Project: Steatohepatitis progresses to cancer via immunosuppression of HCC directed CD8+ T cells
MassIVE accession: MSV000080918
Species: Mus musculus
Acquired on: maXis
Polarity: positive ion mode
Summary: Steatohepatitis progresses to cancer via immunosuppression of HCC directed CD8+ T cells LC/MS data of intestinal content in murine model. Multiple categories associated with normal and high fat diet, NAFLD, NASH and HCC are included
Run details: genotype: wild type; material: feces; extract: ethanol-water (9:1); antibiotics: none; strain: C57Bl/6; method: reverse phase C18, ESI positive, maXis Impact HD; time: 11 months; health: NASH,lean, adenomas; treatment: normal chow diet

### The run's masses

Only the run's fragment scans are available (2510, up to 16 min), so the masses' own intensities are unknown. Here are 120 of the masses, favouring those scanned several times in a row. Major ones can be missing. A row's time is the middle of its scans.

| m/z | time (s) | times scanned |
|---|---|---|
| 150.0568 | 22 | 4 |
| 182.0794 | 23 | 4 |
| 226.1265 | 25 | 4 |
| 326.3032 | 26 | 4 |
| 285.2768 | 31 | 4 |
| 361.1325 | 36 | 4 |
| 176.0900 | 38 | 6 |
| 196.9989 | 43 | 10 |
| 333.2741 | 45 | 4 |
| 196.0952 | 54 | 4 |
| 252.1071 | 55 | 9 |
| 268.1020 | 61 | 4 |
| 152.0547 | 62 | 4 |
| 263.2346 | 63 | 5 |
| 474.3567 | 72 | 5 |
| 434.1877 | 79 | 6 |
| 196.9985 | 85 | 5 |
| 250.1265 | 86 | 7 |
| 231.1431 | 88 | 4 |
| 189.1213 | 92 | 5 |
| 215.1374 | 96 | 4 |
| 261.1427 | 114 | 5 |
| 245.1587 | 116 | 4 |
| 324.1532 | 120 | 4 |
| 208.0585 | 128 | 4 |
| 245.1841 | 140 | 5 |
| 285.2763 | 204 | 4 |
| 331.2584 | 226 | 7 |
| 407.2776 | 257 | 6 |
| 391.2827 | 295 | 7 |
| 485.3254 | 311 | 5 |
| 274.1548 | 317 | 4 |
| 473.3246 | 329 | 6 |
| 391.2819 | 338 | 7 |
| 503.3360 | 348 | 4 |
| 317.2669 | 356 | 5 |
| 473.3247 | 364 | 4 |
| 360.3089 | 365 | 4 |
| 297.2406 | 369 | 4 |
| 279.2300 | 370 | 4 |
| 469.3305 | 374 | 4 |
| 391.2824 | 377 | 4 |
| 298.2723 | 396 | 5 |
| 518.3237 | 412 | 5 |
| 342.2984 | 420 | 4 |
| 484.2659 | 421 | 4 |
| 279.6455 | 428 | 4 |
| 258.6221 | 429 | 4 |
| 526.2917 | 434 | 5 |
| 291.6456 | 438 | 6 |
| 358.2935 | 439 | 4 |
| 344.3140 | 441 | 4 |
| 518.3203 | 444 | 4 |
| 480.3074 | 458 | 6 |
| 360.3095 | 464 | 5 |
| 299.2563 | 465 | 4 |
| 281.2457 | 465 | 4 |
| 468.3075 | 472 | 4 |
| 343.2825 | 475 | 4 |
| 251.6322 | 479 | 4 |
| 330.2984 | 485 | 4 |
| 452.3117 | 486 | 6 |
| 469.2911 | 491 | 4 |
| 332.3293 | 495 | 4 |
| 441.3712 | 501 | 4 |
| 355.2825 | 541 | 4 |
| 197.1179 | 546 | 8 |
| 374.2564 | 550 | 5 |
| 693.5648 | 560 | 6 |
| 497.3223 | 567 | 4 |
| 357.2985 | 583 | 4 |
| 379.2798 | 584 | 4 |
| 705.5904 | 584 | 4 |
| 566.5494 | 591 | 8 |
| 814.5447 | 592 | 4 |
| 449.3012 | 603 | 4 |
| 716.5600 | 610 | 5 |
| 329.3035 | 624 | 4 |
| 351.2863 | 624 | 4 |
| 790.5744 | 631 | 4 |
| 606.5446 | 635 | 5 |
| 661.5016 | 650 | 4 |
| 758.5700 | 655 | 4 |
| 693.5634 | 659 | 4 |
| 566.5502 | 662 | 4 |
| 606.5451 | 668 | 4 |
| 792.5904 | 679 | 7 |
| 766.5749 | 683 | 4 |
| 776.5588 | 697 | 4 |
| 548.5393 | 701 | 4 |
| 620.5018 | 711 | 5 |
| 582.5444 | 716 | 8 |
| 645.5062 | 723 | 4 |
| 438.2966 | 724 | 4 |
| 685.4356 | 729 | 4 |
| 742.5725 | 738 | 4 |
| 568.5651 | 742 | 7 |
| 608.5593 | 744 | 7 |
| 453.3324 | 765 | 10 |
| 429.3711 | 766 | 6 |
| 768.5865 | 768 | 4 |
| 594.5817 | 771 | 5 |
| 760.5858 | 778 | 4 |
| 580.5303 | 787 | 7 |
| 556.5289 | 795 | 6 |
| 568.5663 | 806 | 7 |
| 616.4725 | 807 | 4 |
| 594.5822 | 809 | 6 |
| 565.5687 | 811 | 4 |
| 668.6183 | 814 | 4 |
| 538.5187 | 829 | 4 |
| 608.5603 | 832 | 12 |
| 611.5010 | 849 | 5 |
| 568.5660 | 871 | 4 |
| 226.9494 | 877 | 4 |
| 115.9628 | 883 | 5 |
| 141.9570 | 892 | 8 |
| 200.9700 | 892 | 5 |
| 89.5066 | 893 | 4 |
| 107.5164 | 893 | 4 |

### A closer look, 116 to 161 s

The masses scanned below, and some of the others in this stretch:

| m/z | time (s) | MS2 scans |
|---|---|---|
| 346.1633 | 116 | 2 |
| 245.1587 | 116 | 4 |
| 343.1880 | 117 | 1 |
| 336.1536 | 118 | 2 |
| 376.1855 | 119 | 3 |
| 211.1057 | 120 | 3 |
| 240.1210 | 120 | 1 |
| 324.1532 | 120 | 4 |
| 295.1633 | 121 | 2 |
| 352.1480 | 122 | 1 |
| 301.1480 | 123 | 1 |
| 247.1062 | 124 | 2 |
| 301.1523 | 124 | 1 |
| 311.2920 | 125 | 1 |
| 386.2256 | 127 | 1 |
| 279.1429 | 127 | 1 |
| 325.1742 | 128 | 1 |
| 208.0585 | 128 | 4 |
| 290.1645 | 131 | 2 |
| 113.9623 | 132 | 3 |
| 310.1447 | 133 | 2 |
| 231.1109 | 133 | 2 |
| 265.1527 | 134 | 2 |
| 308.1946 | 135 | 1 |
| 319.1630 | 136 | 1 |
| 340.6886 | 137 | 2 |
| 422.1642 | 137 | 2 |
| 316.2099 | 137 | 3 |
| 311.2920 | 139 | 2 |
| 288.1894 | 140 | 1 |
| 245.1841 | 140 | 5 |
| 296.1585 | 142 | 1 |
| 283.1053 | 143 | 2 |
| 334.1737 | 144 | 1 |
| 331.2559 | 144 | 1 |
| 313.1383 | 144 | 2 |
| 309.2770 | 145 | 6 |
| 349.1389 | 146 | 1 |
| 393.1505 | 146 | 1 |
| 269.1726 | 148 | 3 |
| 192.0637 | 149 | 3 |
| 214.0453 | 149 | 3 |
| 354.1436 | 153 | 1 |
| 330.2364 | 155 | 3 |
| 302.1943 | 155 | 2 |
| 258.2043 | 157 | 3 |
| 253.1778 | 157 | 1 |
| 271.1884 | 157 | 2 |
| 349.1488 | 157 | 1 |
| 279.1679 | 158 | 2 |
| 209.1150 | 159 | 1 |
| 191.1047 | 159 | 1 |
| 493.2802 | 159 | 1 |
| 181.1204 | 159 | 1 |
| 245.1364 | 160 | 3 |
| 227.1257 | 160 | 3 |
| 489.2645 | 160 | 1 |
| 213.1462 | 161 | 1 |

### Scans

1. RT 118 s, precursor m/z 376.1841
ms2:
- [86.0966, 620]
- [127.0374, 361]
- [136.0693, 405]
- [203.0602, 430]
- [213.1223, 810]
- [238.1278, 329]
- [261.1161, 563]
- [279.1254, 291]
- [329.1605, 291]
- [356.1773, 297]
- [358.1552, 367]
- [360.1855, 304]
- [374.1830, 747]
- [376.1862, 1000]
Composition C19H26N3O5+; not identified further. This scan alone may not settle the call.

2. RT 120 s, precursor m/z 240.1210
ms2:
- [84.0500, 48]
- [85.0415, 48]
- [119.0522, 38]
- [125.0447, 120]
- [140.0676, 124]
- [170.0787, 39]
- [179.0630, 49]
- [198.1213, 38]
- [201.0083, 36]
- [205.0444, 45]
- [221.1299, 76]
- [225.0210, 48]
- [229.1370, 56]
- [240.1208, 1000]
Composition C12H18NO4+; not identified further. This scan alone may not settle the call.

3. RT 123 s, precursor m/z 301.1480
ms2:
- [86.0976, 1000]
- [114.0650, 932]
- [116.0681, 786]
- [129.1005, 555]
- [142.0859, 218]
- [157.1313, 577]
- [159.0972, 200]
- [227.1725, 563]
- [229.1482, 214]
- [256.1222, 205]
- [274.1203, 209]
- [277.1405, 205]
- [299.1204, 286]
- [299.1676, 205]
Fragments with one fitting formula: 116.0681 C5H10NO2+.

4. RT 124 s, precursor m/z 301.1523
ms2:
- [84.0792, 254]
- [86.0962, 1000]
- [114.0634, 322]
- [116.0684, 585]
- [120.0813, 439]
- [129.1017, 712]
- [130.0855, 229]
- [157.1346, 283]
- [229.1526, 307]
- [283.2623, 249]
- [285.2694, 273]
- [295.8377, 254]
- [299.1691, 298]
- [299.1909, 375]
Ion formula probably C15H22N2NaO3+. Another ion of the same compound would help confirm this.

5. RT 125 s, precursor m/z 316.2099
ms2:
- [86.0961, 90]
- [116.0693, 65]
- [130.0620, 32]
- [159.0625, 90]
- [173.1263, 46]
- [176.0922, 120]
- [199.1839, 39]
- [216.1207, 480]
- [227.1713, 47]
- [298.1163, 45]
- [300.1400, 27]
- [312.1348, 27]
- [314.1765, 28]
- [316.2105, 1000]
Ion formula probably C16H30NO5+. This scan alone may not settle the call.
Chance of each structure for C16H29NO5 [M+H]+:
  COC(=O)CCC(=O)OCCN1C(C)(C)CC(O)CC1(C)C, p=0.24
  C=C(CC(=O)OC)OOCCN1C(C)(C)CC(O)CC1(C)C, p=0.12
  something else, p=0.64

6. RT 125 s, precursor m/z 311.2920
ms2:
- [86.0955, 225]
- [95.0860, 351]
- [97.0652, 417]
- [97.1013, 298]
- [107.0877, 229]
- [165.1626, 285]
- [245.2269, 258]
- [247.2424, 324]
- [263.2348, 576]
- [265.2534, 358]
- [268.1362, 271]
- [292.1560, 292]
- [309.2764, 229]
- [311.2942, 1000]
Fragments with one fitting formula: 165.1626 C12H21+, 97.1013 C7H13+, 97.0652 C6H9O+, 95.0860 C7H11+, 86.0955 C5H12N+. Often a marker: 86.0955 (leucine or isoleucine immonium); isomers are possible.

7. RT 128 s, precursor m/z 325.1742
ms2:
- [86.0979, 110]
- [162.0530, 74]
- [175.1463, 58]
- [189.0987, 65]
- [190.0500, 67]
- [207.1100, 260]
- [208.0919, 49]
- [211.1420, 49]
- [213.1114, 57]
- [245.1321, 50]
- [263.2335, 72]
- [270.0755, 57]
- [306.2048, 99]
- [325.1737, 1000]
Ion formula probably C16H25N2O5+. This scan alone may not settle the call.

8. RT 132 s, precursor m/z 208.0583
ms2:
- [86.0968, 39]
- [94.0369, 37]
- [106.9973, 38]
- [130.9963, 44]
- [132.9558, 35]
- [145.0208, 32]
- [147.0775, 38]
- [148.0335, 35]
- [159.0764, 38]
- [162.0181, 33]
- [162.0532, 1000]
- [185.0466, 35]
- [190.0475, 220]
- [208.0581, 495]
Ion C10H10NO4+, likely [M+H]+ of C10H9NO4; structure open. Likely class: Indoles and derivatives. This scan alone may not settle the call.
Chance of each structure for C10H9NO4 [M+H]+:
  2-(7-hydroxy-2-oxo-1,3-dihydroindol-3-yl)acetic acid, O=C(O)CC1C(=O)Nc2c(O)cccc21, p=0.12
  2-(6-hydroxy-2-oxo-1,3-dihydroindol-3-yl)acetic acid, O=C(O)CC1C(=O)Nc2cc(O)ccc21, p=0.04
  2-(5-hydroxy-2-oxo-1,3-dihydroindol-3-yl)acetic acid, O=C(O)CC1C(=O)Nc2ccc(O)cc21 (in silico), p=0.03
  something else, p=0.81

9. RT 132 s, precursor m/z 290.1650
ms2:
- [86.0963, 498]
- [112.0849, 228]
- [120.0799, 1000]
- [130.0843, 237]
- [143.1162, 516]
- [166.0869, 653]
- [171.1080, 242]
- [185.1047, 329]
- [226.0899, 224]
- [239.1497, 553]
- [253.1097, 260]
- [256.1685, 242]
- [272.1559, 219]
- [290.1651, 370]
Fragments with one fitting formula: 120.0799 C8H10N+, 86.0963 C5H12N+. Often a marker: 120.0799 (phenylalanine immonium), 86.0963 (leucine or isoleucine immonium); isomers are possible.

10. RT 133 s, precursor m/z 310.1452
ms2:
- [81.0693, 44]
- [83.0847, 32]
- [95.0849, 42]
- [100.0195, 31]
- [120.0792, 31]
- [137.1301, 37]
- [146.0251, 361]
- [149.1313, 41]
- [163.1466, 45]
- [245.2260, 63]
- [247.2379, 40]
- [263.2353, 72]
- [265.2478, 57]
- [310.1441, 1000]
Tentative formulas, best first: C16H24NO3S+, score 0.44. Fragments with one fitting formula: 95.0849 C7H11+, 83.0847 C6H11+, 81.0693 C6H9+.

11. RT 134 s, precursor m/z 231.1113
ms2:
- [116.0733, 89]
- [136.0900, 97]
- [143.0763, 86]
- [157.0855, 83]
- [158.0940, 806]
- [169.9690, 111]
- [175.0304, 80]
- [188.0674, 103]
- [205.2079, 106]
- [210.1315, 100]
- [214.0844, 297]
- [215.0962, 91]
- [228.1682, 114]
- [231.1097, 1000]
Tentatively Tetrahydroharman-3-carboxylic acid, CC1NC(C(=O)O)Cc2c1[nH]c1ccccc21 or a related isomer (C13H14N2O2, [M+H]+).
Chance of each structure for C13H14N2O2 [M+H]+:
  Tetrahydroharman-3-carboxylic acid, CC1NC(C(=O)O)Cc2c1[nH]c1ccccc21, p=0.43
  something else, p=0.57

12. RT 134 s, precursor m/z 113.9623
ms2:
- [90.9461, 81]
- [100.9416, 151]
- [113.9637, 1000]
Likely iron adduct ion: FeC2H4NO+. This scan alone may not settle the call.

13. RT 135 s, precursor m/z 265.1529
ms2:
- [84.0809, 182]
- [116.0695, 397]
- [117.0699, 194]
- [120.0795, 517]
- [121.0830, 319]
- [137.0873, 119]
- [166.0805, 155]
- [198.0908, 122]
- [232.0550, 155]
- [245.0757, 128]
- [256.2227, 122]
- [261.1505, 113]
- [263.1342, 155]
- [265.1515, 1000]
Composition C14H21N2O3+; not identified further. This scan alone may not settle the call.

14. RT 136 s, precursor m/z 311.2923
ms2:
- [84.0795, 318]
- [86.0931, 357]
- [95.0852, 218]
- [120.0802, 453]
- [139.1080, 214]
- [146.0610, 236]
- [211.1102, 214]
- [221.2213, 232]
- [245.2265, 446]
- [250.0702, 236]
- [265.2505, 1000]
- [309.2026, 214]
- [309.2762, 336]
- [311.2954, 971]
Mass differences fit C2H6O to 265.2505. Fragments with one fitting formula: 95.0852 C7H11+, 84.0795 C5H10N+. Often a marker: 84.0795 (lysine or pipecolate immonium); isomers are possible.

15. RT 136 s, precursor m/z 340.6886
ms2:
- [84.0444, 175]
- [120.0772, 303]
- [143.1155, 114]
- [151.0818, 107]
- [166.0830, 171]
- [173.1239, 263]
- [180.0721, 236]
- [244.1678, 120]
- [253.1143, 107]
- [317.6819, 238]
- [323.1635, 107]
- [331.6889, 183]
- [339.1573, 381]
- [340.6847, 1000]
Fragments with one fitting formula: 84.0444 C4H6NO+. Often a marker: 84.0444 (glutamate or glutamine fragment); isomers are possible.

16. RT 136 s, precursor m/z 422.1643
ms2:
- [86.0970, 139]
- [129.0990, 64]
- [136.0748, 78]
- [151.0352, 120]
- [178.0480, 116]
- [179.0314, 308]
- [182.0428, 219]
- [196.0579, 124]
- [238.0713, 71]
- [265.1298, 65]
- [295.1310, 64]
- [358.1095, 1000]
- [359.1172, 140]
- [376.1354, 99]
Ion formula probably C21H25N3NaO5+. Another ion of the same compound would help confirm this.

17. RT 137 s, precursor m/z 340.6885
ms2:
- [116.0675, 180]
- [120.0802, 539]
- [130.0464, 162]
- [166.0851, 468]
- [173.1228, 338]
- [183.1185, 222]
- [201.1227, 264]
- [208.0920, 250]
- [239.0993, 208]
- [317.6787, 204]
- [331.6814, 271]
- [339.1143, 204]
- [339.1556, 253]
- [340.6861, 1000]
Fragments with one fitting formula: 120.0802 C8H10N+. Often a marker: 120.0802 (phenylalanine immonium); isomers are possible.

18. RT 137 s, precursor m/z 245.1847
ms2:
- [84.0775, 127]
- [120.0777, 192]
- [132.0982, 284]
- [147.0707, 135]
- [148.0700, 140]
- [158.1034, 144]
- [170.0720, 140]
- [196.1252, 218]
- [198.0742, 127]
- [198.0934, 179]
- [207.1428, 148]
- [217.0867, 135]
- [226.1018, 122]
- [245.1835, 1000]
Composition C12H25N2O3+; not identified further. This scan alone may not settle the call. Much of the strong signal is not assigned to this ion.

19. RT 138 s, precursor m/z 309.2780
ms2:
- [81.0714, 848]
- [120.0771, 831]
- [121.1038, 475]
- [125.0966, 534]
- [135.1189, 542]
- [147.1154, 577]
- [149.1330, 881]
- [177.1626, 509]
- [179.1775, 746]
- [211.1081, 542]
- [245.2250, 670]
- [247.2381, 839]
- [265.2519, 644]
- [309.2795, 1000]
Ion formula probably C20H37O2+.

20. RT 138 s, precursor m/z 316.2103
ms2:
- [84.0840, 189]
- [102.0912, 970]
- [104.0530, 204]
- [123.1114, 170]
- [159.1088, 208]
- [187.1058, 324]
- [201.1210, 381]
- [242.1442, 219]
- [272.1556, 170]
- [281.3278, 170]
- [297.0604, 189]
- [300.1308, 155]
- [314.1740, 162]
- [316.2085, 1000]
Composition C16H30NO5+; not identified further. This scan alone may not settle the call. Much of the strong signal is not assigned to this ion.

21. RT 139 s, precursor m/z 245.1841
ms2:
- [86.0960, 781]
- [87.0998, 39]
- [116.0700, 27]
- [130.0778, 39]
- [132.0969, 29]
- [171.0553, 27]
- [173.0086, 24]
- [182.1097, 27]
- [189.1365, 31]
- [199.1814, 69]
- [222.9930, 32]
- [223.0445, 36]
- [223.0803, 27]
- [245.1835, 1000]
Ion C12H25N2O3+, likely [M+H]+ of C12H24N2O3; structure open. Likely class: Carboxylic acids and derivatives. This scan alone may not settle the call.
Chance of each structure for C12H24N2O3 [M+H]+:
  Leucylleucine, CC(C)CC(N)C(=O)NC(CC(C)C)C(=O)O, p=0.06
  H-Leu-Ile-OH, CCC(C)C(NC(=O)C(N)CC(C)C)C(=O)O, p=0.06
  H-Ile-Leu-OH, CCC(C)C(N)C(=O)NC(CC(C)C)C(=O)O, p=0.03
  something else, p=0.85

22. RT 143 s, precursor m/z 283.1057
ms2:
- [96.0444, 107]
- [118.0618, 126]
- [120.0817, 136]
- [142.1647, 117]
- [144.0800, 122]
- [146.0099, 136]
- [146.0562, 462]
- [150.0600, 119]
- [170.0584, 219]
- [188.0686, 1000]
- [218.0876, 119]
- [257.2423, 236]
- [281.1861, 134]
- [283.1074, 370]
Ion formula probably C16H15N2O3+. This scan alone may not settle the call.

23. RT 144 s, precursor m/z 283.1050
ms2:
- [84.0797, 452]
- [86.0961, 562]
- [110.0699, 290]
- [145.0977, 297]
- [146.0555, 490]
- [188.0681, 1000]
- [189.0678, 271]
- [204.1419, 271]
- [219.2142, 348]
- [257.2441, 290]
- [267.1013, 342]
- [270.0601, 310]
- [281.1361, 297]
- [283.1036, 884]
Composition C16H15N2O3+; not identified further. This scan alone may not settle the call.

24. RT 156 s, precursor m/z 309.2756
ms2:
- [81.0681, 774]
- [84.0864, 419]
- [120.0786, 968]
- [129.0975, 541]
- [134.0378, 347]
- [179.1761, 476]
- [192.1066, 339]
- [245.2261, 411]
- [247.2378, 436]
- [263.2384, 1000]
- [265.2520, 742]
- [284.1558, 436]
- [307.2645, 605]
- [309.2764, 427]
Ion formula probably C20H37O2+. This scan alone may not settle the call. Much of the strong signal is not assigned to this ion.

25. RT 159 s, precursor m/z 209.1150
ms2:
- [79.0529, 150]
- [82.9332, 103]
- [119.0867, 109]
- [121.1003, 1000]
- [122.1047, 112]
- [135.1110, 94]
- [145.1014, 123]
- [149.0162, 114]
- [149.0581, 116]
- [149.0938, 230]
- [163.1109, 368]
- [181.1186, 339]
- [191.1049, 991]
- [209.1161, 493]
Tentatively 2-Methyl-3-methoxy-4-phenylbutyric acid, COC(Cc1ccccc1)C(C)C(=O)O (C12H16O3, [M+H]+).
Chance of each structure for C12H16O3 [M+H]+:
  2-Methyl-3-methoxy-4-phenylbutyric acid, COC(Cc1ccccc1)C(C)C(=O)O, p=0.52
  something else, p=0.48

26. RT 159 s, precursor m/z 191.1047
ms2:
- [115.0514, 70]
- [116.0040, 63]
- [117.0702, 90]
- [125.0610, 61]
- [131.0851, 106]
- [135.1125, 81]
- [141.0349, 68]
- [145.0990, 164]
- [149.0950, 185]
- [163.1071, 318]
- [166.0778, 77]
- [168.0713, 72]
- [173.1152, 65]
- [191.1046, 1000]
Mass differences fit C2H2O to 149.0950, CH2O2 to 145.0990. Fragments with one fitting formula: 131.0851 C10H11+.

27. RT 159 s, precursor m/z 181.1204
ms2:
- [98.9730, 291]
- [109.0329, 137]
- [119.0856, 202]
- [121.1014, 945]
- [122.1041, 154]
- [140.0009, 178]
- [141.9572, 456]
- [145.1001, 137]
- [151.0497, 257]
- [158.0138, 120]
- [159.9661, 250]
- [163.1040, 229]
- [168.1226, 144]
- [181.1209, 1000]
Composition C11H17O2+; not identified further. This scan alone may not settle the call.

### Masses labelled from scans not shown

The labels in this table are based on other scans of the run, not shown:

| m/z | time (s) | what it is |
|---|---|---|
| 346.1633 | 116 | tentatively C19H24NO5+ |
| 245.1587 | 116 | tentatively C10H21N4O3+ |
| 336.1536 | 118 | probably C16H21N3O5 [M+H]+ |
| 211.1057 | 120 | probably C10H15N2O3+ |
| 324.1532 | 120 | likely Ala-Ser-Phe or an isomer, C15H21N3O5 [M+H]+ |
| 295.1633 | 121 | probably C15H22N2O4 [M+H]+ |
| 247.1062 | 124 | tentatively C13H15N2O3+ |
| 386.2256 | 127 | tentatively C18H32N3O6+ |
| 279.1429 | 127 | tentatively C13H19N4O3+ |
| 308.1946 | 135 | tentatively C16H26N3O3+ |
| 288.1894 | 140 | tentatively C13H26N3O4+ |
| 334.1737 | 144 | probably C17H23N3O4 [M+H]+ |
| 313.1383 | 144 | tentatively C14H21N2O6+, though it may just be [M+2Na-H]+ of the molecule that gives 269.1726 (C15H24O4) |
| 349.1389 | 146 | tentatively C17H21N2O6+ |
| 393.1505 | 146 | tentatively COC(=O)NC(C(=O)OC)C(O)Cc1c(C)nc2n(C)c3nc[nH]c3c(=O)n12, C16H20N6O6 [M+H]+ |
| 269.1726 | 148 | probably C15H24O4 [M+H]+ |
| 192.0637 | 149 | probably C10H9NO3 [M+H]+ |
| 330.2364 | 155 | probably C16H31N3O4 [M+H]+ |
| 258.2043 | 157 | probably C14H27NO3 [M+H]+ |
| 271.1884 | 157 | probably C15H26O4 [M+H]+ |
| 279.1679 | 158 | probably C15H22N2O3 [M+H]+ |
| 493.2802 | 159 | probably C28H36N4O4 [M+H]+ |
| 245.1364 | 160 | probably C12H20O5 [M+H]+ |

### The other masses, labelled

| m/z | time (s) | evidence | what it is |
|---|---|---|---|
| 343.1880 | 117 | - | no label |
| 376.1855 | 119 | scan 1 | probably C19H26N3O5+ |
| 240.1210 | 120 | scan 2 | probably C12H18NO4+ |
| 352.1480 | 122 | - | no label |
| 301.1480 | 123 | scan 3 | no label |
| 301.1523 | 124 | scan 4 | tentatively C15H22N2NaO3+ |
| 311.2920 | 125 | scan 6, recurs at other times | no label (perhaps background, or a peak's tail) |
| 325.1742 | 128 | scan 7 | tentatively C16H25N2O5+ |
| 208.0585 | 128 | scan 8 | probably C10H9NO4 [M+H]+ |
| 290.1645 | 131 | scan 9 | no label |
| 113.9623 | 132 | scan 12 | probably an iron adduct ion |
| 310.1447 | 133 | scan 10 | no label |
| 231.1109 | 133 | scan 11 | tentatively Tetrahydroharman-3-carboxylic acid or an isomer, C13H14N2O2 [M+H]+ |
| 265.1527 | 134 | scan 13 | probably C14H21N2O3+ |
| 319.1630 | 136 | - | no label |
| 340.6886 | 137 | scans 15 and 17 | no label |
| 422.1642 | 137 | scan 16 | tentatively C21H25N3NaO5+ |
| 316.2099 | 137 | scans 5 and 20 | tentatively C16H30NO5+ |
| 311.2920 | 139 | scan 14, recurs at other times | no label (perhaps background, or a peak's tail) |
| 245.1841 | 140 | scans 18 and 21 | probably C12H24N2O3 [M+H]+ |
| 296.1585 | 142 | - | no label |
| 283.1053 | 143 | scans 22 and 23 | tentatively C16H15N2O3+ |
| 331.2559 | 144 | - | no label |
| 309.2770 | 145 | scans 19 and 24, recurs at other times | tentatively C20H37O2+ (perhaps background, or a peak's tail) |
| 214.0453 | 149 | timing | probably [M+Na]+ of the molecule that gives 192.0637 (C10H9NO3) |
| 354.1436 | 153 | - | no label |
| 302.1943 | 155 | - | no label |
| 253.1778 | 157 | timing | probably [M+H-H2O]+ of the molecule that gives 271.1884 (C15H26O4) |
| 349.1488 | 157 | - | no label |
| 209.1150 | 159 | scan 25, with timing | tentatively 2-Methyl-3-methoxy-4-phenylbutyric acid, C12H16O3 [M+H]+, though it may just be [M+H-2H2O]+ of the molecule that gives 245.1364 (C12H20O5) |
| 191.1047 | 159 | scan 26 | no label |
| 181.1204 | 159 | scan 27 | probably C11H17O2+ |
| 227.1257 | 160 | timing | probably [M+H-H2O]+ of the molecule that gives 245.1364 (C12H20O5) |
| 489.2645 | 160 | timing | probably [2M+H]+ of the molecule that gives 245.1364 (C12H20O5) |
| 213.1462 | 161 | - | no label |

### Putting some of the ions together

- At 149 s, 2 masses probably come from one molecule, C10H9NO3: 192.0637 [M+H]+ and 214.0453 [M+Na]+.
- At 157 s, 2 masses probably come from one molecule, C15H26O4: 271.1884 [M+H]+ and 253.1778 [M+H-H2O]+.
- At 160 s, 3 masses probably come from one molecule, C12H20O5: 245.1364 [M+H]+, 227.1257 [M+H-H2O]+ and 489.2645 [2M+H]+.